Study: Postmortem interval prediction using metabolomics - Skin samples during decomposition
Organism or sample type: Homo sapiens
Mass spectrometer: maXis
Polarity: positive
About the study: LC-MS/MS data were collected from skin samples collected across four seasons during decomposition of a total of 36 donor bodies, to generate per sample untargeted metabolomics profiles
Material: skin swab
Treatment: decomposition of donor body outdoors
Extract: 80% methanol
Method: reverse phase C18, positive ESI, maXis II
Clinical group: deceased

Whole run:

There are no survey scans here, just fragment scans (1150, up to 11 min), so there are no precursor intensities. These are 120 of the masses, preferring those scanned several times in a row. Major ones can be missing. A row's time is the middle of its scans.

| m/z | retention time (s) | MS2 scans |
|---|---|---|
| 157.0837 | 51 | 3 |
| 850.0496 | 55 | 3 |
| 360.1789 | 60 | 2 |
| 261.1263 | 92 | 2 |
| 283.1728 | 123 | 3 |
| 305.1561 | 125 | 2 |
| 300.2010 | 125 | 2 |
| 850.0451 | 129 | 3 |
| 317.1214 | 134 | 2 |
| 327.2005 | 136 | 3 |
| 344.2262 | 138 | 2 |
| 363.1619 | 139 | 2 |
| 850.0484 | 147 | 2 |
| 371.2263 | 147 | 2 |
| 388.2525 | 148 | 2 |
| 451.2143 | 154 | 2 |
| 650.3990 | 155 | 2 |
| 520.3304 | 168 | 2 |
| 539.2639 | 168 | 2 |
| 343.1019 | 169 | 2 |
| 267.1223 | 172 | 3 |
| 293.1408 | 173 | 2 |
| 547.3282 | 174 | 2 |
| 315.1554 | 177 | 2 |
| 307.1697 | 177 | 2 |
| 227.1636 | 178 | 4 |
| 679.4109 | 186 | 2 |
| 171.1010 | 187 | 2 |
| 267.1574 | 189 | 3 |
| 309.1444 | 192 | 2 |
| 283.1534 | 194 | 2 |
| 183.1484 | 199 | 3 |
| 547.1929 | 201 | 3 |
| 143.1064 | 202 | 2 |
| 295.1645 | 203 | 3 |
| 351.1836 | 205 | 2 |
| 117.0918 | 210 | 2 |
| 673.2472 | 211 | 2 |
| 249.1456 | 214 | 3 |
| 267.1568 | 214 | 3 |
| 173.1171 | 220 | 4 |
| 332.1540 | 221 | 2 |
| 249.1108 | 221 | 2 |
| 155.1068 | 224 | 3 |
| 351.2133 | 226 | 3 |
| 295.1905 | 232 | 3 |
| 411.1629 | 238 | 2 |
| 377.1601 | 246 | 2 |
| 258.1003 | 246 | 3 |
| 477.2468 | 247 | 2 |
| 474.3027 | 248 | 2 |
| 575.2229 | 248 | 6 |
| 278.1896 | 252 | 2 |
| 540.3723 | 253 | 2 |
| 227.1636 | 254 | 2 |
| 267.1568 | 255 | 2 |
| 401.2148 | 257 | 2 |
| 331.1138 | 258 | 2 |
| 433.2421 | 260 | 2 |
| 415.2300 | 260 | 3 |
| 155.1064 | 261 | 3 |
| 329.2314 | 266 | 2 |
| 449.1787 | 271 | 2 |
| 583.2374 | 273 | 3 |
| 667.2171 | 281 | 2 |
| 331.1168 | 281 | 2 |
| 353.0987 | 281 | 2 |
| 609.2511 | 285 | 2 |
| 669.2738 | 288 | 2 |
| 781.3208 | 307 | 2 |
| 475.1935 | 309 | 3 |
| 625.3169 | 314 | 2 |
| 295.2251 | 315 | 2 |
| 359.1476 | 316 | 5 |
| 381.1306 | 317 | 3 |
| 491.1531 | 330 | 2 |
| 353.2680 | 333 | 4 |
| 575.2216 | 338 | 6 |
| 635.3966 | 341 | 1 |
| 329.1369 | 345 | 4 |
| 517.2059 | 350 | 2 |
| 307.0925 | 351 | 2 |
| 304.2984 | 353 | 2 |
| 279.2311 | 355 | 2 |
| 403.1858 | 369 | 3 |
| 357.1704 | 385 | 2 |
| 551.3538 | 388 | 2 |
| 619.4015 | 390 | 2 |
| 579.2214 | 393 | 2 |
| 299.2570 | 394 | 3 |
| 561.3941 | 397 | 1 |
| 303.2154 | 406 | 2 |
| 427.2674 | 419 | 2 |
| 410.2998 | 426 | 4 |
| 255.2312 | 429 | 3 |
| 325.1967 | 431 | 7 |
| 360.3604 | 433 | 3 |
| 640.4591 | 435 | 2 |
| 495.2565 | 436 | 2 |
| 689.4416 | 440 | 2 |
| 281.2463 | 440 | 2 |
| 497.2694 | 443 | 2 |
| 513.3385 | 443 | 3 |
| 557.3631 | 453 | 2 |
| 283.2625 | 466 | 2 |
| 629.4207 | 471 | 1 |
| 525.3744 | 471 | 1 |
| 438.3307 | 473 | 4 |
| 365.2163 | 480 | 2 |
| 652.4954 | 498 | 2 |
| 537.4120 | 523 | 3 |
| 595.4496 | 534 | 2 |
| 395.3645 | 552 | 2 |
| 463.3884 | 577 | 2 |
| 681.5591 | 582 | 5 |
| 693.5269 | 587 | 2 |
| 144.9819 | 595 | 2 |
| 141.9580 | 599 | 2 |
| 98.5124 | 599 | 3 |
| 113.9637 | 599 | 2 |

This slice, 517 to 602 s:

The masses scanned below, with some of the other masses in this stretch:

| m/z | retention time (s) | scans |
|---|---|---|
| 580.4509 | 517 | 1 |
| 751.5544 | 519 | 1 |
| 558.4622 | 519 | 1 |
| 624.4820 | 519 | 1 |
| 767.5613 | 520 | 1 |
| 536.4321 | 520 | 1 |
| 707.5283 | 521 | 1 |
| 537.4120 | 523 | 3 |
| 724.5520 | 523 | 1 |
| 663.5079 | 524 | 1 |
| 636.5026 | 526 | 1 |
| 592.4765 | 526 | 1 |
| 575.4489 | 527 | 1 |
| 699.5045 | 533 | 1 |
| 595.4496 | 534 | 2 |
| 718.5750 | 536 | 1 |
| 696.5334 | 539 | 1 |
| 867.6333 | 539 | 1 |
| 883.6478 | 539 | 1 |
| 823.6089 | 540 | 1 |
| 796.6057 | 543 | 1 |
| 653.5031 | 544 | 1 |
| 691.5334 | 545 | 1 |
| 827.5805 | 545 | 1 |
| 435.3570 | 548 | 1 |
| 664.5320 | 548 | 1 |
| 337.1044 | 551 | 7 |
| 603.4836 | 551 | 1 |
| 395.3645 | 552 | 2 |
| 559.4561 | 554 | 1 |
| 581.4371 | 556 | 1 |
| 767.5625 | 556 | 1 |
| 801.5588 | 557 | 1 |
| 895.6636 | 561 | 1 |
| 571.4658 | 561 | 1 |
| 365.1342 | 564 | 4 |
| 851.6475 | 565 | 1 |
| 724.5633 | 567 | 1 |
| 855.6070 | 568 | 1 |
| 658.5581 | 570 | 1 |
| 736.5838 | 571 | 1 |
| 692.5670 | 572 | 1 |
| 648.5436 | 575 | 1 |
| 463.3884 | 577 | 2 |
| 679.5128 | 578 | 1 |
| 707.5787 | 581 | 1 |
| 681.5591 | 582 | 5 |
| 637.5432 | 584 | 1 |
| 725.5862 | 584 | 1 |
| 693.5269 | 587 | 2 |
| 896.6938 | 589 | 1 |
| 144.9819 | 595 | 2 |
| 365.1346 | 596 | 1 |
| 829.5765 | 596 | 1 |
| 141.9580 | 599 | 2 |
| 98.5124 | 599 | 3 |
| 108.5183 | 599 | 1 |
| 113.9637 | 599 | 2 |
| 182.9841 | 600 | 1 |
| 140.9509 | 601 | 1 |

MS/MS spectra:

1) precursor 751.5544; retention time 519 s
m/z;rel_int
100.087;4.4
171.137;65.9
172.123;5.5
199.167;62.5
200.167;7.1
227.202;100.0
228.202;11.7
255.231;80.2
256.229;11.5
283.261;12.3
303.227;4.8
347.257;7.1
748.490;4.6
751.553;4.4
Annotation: Ion formula probably C40H79O12+.
Ranked candidates for C40H78O12 [M+H]+: CCCCCCCCCCCCCC(=O)OCCOCCOCCOCCOCCOCCOCCOCCOCCOC(=O)CCCCCCC (in silico) 0.23; none of these 0.77
Peak formulas, by exact mass: 751.553: C40H79O12+ (precursor); 347.257: C22H35O3+; 283.261: C18H35O2+; 255.231: C16H31O2+; 227.202: C14H27O2+; 199.167: C12H23O2+; 171.137: C10H19O2+

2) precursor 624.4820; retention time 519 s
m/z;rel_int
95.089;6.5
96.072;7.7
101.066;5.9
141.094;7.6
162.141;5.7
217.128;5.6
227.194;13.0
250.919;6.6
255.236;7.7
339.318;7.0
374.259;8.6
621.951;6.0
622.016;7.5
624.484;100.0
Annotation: Ion formula probably C34H67NNaO7+. This ion alone may not settle the call.

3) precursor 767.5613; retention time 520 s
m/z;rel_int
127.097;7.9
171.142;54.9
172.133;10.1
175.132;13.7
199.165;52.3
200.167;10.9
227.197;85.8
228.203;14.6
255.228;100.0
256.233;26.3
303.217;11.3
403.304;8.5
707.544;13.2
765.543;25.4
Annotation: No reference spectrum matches. No confident formula. Precursor loses C2H4O2 to 707.544.

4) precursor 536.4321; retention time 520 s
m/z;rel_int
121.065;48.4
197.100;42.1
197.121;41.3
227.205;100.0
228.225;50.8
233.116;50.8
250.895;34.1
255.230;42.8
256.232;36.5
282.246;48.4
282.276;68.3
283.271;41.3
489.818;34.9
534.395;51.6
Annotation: Ion formula probably C30H59NNaO5+. This ion alone may not settle the call. Some main peaks are unassigned, so the spectrum may be mixed.

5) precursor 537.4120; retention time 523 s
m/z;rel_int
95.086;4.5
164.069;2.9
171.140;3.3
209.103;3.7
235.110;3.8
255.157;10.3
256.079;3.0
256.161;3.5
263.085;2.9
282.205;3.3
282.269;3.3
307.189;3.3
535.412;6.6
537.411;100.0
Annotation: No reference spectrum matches. No confident formula. Small ions: 171.140 C10H19O2+, 95.086 C7H11+.

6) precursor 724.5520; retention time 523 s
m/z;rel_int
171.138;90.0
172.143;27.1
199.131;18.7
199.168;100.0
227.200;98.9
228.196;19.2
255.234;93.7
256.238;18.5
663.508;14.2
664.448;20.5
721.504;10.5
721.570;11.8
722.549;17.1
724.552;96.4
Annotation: Ion C38H78NO11+, likely [M+NH4]+ of C38H74O11; structure open. This scan alone may not settle the call.
Ranked candidates for C38H74O11 [M+NH4]+: CCCCCCCCCCCC(=O)OCCOCCOCCOCCOCCOCCOCCOCCOC(=O)CCCCCCCCC 0.39; CCCCCCCCCCCCCC(=O)OCCOCCOCCOCCOCCOCCOCCOCCOC(=O)CCCCCCC (in silico) 0.05; none of these 0.56
Peak formulas, by exact mass: 663.508: C36H71O10+; 255.234: C16H31O2+; 228.196: C13H26NO2+; 227.200: C14H27O2+; 199.168: C12H23O2+; 171.138: C10H19O2+

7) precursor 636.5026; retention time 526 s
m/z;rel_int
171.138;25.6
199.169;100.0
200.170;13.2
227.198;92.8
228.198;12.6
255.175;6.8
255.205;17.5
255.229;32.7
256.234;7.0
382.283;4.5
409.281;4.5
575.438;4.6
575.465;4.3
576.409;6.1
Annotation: Tentatively CCCCCCCCCCCC(=O)OCCOCCOCCOCCOCCOCCOC(=O)CCCCCCCCC or a related isomer (C34H66O9, [M+NH4]+).
Peak formulas, by exact mass: 409.281: C20H41O8+; 382.283: C18H40NO7+; 255.175: C18H23O+; 228.198: C13H26NO2+; 227.198: C14H27O2+; 199.169: C12H23O2+; 171.138: C10H19O2+

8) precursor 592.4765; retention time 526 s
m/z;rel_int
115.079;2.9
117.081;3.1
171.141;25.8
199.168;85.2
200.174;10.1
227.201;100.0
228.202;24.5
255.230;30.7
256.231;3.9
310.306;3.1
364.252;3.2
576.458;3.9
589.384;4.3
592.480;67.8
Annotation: Ion C32H66NO8+, likely [M+NH4]+ of C32H62O8; structure open. This scan alone may not settle the call.
Ranked candidates for C32H62O8 [M+NH4]+: CCCCCCCCCCCCCC(=O)OCCOCCOCCOCCOCCOC(=O)CCCCCCC (in silico) 0.16; CCCCCCCCCCCC(=O)OCCOCCOCCOCCOCCOC(=O)CCCCCCCCC 0.03; none of these 0.81
Peak formulas, by exact mass: 592.480: C32H66NO8+ (precursor); 255.230: C16H31O2+; 227.201: C14H27O2+; 199.168: C12H23O2+

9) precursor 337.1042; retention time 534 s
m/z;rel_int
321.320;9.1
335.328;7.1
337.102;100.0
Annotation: Ion formula probably C18H18NaO5+. This ion alone may not settle the call.

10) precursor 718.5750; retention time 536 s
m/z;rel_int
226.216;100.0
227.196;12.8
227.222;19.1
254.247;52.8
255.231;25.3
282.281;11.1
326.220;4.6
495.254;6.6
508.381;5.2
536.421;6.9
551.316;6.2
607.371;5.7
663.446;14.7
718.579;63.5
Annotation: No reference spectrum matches. Formula candidates: C40H81NO7P+ 0.50. The first would be C40H80NO7P as [M+H]+. Assuming C40H81NO7P+: fragments: 508.381 C26H55NO6P+, 282.281 C18H36NO+, 255.231 C16H31O2+, 254.247 C16H32NO+, 226.216 C14H28NO+.

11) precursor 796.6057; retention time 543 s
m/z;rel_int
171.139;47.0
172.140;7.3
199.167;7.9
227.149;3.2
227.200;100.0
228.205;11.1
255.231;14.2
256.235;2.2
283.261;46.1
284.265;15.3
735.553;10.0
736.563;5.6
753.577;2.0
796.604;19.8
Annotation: Ion C42H86NO12+, likely [M+NH4]+ of C42H82O12; structure open.
Ranked candidates for C42H82O12 [M+NH4]+: CCCCCCCCCCCCCCCC(=O)OCCOCCOCCOCCOCCOCCOCCOCCOCCOC(=O)CCCCCCC 0.30; CCCCCCCCCCCC(=O)OCCOCCOCCOCCOCCOCCOCCOCCOCCOC(=O)CCCCCCCCCCC 0.26; CCCCCCCCCCCCCCCC(=O)OCCOCCOCCOCCOCCOCCOCCOCCOCCOC(=O)C(CC)CCCC 0.04; none of these 0.40
Peak formulas, by exact mass: 736.563: C39H78NO11+; 283.261: C18H35O2+; 255.231: C16H31O2+; 227.200: C14H27O2+; 199.167: C12H23O2+; 171.139: C10H19O2+

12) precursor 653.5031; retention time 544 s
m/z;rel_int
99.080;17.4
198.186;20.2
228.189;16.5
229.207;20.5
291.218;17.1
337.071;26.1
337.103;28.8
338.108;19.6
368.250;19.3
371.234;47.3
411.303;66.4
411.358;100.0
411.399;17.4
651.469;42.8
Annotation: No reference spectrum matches. No confident formula.

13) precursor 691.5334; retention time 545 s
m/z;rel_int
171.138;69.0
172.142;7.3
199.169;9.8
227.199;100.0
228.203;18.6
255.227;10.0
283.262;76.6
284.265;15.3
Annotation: Ion formula probably C38H75O10+.
Peak formulas, by exact mass: 283.262: C18H35O2+; 227.199: C14H27O2+; 199.169: C12H23O2+; 171.138: C10H19O2+

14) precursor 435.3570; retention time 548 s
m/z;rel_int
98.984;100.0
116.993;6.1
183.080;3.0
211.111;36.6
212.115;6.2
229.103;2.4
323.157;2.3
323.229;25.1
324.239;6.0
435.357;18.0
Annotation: [M+H]+ of C24H51O4P; best candidate, uncertain: Tris(2-ethylhexyl)phosphate, CCCCC(CC)COP(=O)(OCC(CC)CCCC)OCC(CC)CCCC.
Ranked candidates for C24H51O4P [M+H]+: Tris(2-ethylhexyl)phosphate, CCCCC(CC)COP(=O)(OCC(CC)CCCC)OCC(CC)CCCC 0.55; trioctyl phosphate, CCCCCCCCOP(=O)(OCCCCCCCC)OCCCCCCCC 0.08; trioctan-3-yl phosphate, CCCCCC(CC)OP(=O)(OC(CC)CCCCC)OC(CC)CCCCC 0.04; tris(5-methylheptyl) phosphate, CCC(C)CCCCOP(=O)(OCCCCC(C)CC)OCCCCC(C)CC 0.03; none of these 0.30
Peak formulas, by exact mass: 435.357: C24H52O4P+ (precursor); 98.984: H4O4P+

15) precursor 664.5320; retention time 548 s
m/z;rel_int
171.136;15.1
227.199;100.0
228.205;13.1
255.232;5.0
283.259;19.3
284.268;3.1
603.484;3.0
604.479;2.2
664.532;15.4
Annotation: Tentatively CCCCCCCCCCCCCCCC(=O)OCCOCCOCCOCCOCCOCCOC(=O)CCCCCCC or a related isomer (C36H70O9, [M+NH4]+).
Ranked candidates for C36H70O9 [M+NH4]+: CCCCCCCCCCCCCCCC(=O)OCCOCCOCCOCCOCCOCCOC(=O)CCCCCCC 0.29; CCCCCCCCCCCC(=O)OCCOCCOCCOCCOCCOCCOC(=O)CCCCCCCCCCC 0.28; CCCCCCCCCCCCCC(=O)OCCOCCOCCOCCOCCOCCOC(=O)CCCCCCCCC (in silico) 0.04; none of these 0.39
Peak formulas, by exact mass: 664.532: C36H74NO9+ (precursor); 255.232: C16H31O2+; 227.199: C14H27O2+; 171.136: C10H19O2+

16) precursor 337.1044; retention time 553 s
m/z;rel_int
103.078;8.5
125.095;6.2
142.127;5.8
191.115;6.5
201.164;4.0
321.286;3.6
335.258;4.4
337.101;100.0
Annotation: Ion formula C18H18NaO5+; adduct and structure open. This ion alone may not settle the call.

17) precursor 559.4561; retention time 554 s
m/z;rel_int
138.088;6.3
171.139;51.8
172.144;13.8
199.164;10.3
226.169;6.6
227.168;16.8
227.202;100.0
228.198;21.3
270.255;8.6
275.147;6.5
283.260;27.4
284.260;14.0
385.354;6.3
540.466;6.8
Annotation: Ion formula probably C32H63O7+. This ion alone may not settle the call.
Peak formulas, by exact mass: 275.147: C13H23O6+; 227.202: C14H27O2+; 171.139: C10H19O2+

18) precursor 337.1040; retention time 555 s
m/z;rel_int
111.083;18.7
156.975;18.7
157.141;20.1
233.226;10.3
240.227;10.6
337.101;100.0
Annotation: Ion formula probably C18H18NaO5+. This ion alone may not settle the call.

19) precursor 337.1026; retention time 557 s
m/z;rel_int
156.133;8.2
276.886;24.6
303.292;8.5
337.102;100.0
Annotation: Ion formula C18H18NaO5+; adduct and structure open. This ion alone may not settle the call.

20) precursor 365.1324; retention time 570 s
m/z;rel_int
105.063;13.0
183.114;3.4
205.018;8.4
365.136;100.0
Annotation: Ion formula probably C20H22NaO5+. This ion alone may not settle the call.

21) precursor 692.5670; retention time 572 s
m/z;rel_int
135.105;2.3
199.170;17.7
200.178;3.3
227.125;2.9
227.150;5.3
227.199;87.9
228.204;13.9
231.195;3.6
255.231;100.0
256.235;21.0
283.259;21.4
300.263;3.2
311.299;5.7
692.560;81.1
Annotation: Ion C38H78NO9+, likely [M+NH4]+ of C38H74O9; structure open.
Ranked candidates for C38H74O9 [M+NH4]+: CCCCCCCCCCCCCC(=O)OCCOCCOCCOCCOCCOCCOC(=O)CCCCCCCCCCC (in silico) 0.22; none of these 0.78
Peak formulas, by exact mass: 692.560: C38H78NO9+ (precursor); 255.231: C16H31O2+; 227.199: C14H27O2+; 199.170: C12H23O2+

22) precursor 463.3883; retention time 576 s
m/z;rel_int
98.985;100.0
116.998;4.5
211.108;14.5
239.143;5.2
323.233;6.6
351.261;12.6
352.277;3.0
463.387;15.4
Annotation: Ion C26H56O4P+, likely [M+H]+ of C26H55O4P; structure open.
Ranked candidates for C26H55O4P [M+H]+: decyl dioctyl phosphate, CCCCCCCCCCOP(=O)(OCCCCCCCC)OCCCCCCCC 0.46; decyl bis(6-methylheptyl) phosphate, CCCCCCCCCCOP(=O)(OCCCCCC(C)C)OCCCCCC(C)C 0.08; bis(2-ethylhexyl) 8-methylnonyl phosphate, CCCCC(CC)COP(=O)(OCCCCCCCC(C)C)OCC(CC)CCCC 0.03; CCCCCCCCCCOP(=O)(OCC(CC)CCCC)OCC(CC)CCCC (in silico) 0.03; none of these 0.40
Peak formulas, by exact mass: 463.387: C26H56O4P+ (precursor); 323.233: C16H36O4P+; 211.108: C8H20O4P+; 98.985: H4O4P+

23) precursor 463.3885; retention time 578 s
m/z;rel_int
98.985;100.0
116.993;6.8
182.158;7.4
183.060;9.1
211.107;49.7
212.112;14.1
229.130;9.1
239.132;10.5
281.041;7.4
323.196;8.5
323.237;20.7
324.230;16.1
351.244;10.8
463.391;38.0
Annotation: Ion C26H56O4P+, likely [M+H]+ of C26H55O4P; structure open. This scan alone may not settle the call.
Ranked candidates for C26H55O4P [M+H]+: decyl dioctyl phosphate, CCCCCCCCCCOP(=O)(OCCCCCCCC)OCCCCCCCC 0.42; decyl bis(6-methylheptyl) phosphate, CCCCCCCCCCOP(=O)(OCCCCCC(C)C)OCCCCCC(C)C 0.08; bis(2-ethylhexyl) 8-methylnonyl phosphate, CCCCC(CC)COP(=O)(OCCCCCCCC(C)C)OCC(CC)CCCC 0.03; CCCCCCCCCCOP(=O)(OCC(CC)CCCC)OCC(CC)CCCC (in silico) 0.03; none of these 0.44
Peak formulas, by exact mass: 463.391: C26H56O4P+ (precursor); 323.237: C16H36O4P+; 211.107: C8H20O4P+; 98.985: H4O4P+

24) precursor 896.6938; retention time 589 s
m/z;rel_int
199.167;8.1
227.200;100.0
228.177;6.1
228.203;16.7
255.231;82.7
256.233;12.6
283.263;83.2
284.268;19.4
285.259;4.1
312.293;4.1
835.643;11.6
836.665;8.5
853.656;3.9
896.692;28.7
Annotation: Tentatively CCCCCCCCCCCCCCCC(=O)OCCOCCOCCOCCOCCOCCOCCOCCOCCOCCOC(=O)CCCCCCCCCCC or a related isomer (C48H94O13, [M+NH4]+). Likely class: Glycerolipids.
Peak formulas, by exact mass: 835.643: C46H91O12+; 312.293: C19H38NO2+; 285.259: C21H33+; 283.263: C18H35O2+; 255.231: C16H31O2+; 228.177: C16H22N+; 227.200: C14H27O2+; 199.167: C12H23O2+

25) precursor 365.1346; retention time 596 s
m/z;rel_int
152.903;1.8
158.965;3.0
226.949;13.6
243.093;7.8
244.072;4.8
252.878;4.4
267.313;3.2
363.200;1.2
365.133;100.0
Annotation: Ion formula probably C20H22NaO5+. This ion alone may not settle the call.

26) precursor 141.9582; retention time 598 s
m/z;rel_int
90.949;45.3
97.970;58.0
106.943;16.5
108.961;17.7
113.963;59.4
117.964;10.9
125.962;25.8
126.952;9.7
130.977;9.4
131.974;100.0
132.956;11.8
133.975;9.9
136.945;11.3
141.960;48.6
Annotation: Reads as inorganic or metal-containing ion. This scan alone may not settle the call.

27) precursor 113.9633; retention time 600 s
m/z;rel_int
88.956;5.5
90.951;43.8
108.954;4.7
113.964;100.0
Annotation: Likely iron adduct ion: FeC2H4NO+. This scan alone may not settle the call.

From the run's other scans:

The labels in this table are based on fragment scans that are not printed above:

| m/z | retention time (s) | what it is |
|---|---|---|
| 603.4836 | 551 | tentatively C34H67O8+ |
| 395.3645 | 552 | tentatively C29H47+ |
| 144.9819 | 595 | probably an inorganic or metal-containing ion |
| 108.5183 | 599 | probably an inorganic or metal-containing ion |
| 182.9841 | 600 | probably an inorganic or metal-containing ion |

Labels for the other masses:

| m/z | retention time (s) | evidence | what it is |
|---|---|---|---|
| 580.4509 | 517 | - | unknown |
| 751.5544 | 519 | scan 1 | tentatively C40H79O12+ |
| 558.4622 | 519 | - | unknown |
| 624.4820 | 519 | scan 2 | tentatively C34H67NNaO7+ |
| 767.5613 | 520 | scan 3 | unknown |
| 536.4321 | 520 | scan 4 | tentatively C30H59NNaO5+ (the spectrum may be mixed) |
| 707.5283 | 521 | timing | probably [M+H]+ of the molecule that gives 724.5520 (C38H74O11) |
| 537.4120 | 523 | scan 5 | unknown |
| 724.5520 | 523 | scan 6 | probably C38H74O11 [M+NH4]+ |
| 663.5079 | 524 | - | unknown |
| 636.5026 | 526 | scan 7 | tentatively CCCCCCCCCCCC(=O)OCCOCCOCCOCCOCCOCCOC(=O)CCCCCCCCC or an isomer, C34H66O9 [M+NH4]+, usually a lab contaminant |
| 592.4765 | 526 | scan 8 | probably C32H62O8 [M+NH4]+ |
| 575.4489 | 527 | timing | probably [M+H]+ of the molecule that gives 592.4765 (C32H62O8) |
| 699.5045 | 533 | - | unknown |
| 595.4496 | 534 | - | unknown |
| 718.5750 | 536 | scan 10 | unknown |
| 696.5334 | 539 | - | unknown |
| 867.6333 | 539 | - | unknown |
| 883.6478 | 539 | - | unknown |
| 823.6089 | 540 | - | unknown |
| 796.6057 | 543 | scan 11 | probably C42H82O12 [M+NH4]+ |
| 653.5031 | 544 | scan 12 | unknown |
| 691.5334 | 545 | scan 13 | tentatively C38H75O10+ |
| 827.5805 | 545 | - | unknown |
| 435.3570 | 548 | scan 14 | tentatively Tris(2-ethylhexyl)phosphate, C24H51O4P [M+H]+, usually a lab contaminant |
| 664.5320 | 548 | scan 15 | tentatively CCCCCCCCCCCCCCCC(=O)OCCOCCOCCOCCOCCOCCOC(=O)CCCCCCC or an isomer, C36H70O9 [M+NH4]+, usually a lab contaminant |
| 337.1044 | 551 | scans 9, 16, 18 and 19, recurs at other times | tentatively C18H18NaO5+ (perhaps background, or a peak's tail) |
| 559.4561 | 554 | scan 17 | tentatively C32H63O7+ |
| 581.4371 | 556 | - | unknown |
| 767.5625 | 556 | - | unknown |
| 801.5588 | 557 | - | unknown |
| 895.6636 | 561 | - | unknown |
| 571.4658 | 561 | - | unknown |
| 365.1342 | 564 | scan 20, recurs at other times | tentatively C20H22NaO5+ (perhaps background, or a peak's tail) |
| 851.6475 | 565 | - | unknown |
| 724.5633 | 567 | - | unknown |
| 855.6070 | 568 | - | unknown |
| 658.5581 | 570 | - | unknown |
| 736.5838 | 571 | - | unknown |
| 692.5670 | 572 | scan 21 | probably C38H74O9 [M+NH4]+ |
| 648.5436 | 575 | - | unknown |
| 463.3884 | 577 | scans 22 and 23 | probably C26H55O4P [M+H]+ |
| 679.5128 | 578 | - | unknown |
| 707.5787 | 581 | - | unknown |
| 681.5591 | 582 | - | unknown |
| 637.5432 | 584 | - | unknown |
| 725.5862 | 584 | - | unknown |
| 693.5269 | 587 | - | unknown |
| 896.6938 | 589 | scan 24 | tentatively CCCCCCCCCCCCCCCC(=O)OCCOCCOCCOCCOCCOCCOCCOCCOCCOCCOC(=O)CCCCCCCCCCC or an isomer, C48H94O13 [M+NH4]+, usually a lab contaminant |
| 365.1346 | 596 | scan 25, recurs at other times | tentatively C20H22NaO5+ (perhaps background, or a peak's tail) |
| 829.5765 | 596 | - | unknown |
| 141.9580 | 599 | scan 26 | probably an inorganic or metal-containing ion |
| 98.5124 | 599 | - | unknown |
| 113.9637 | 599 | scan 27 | probably an iron adduct ion |
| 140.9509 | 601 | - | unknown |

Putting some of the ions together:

- At 523 s, 2 masses probably come from one molecule, C38H74O11: 724.5520 [M+NH4]+ and 707.5283 [M+H]+.
- At 526 s, 2 masses probably come from one molecule, C32H62O8: 592.4765 [M+NH4]+ and 575.4489 [M+H]+.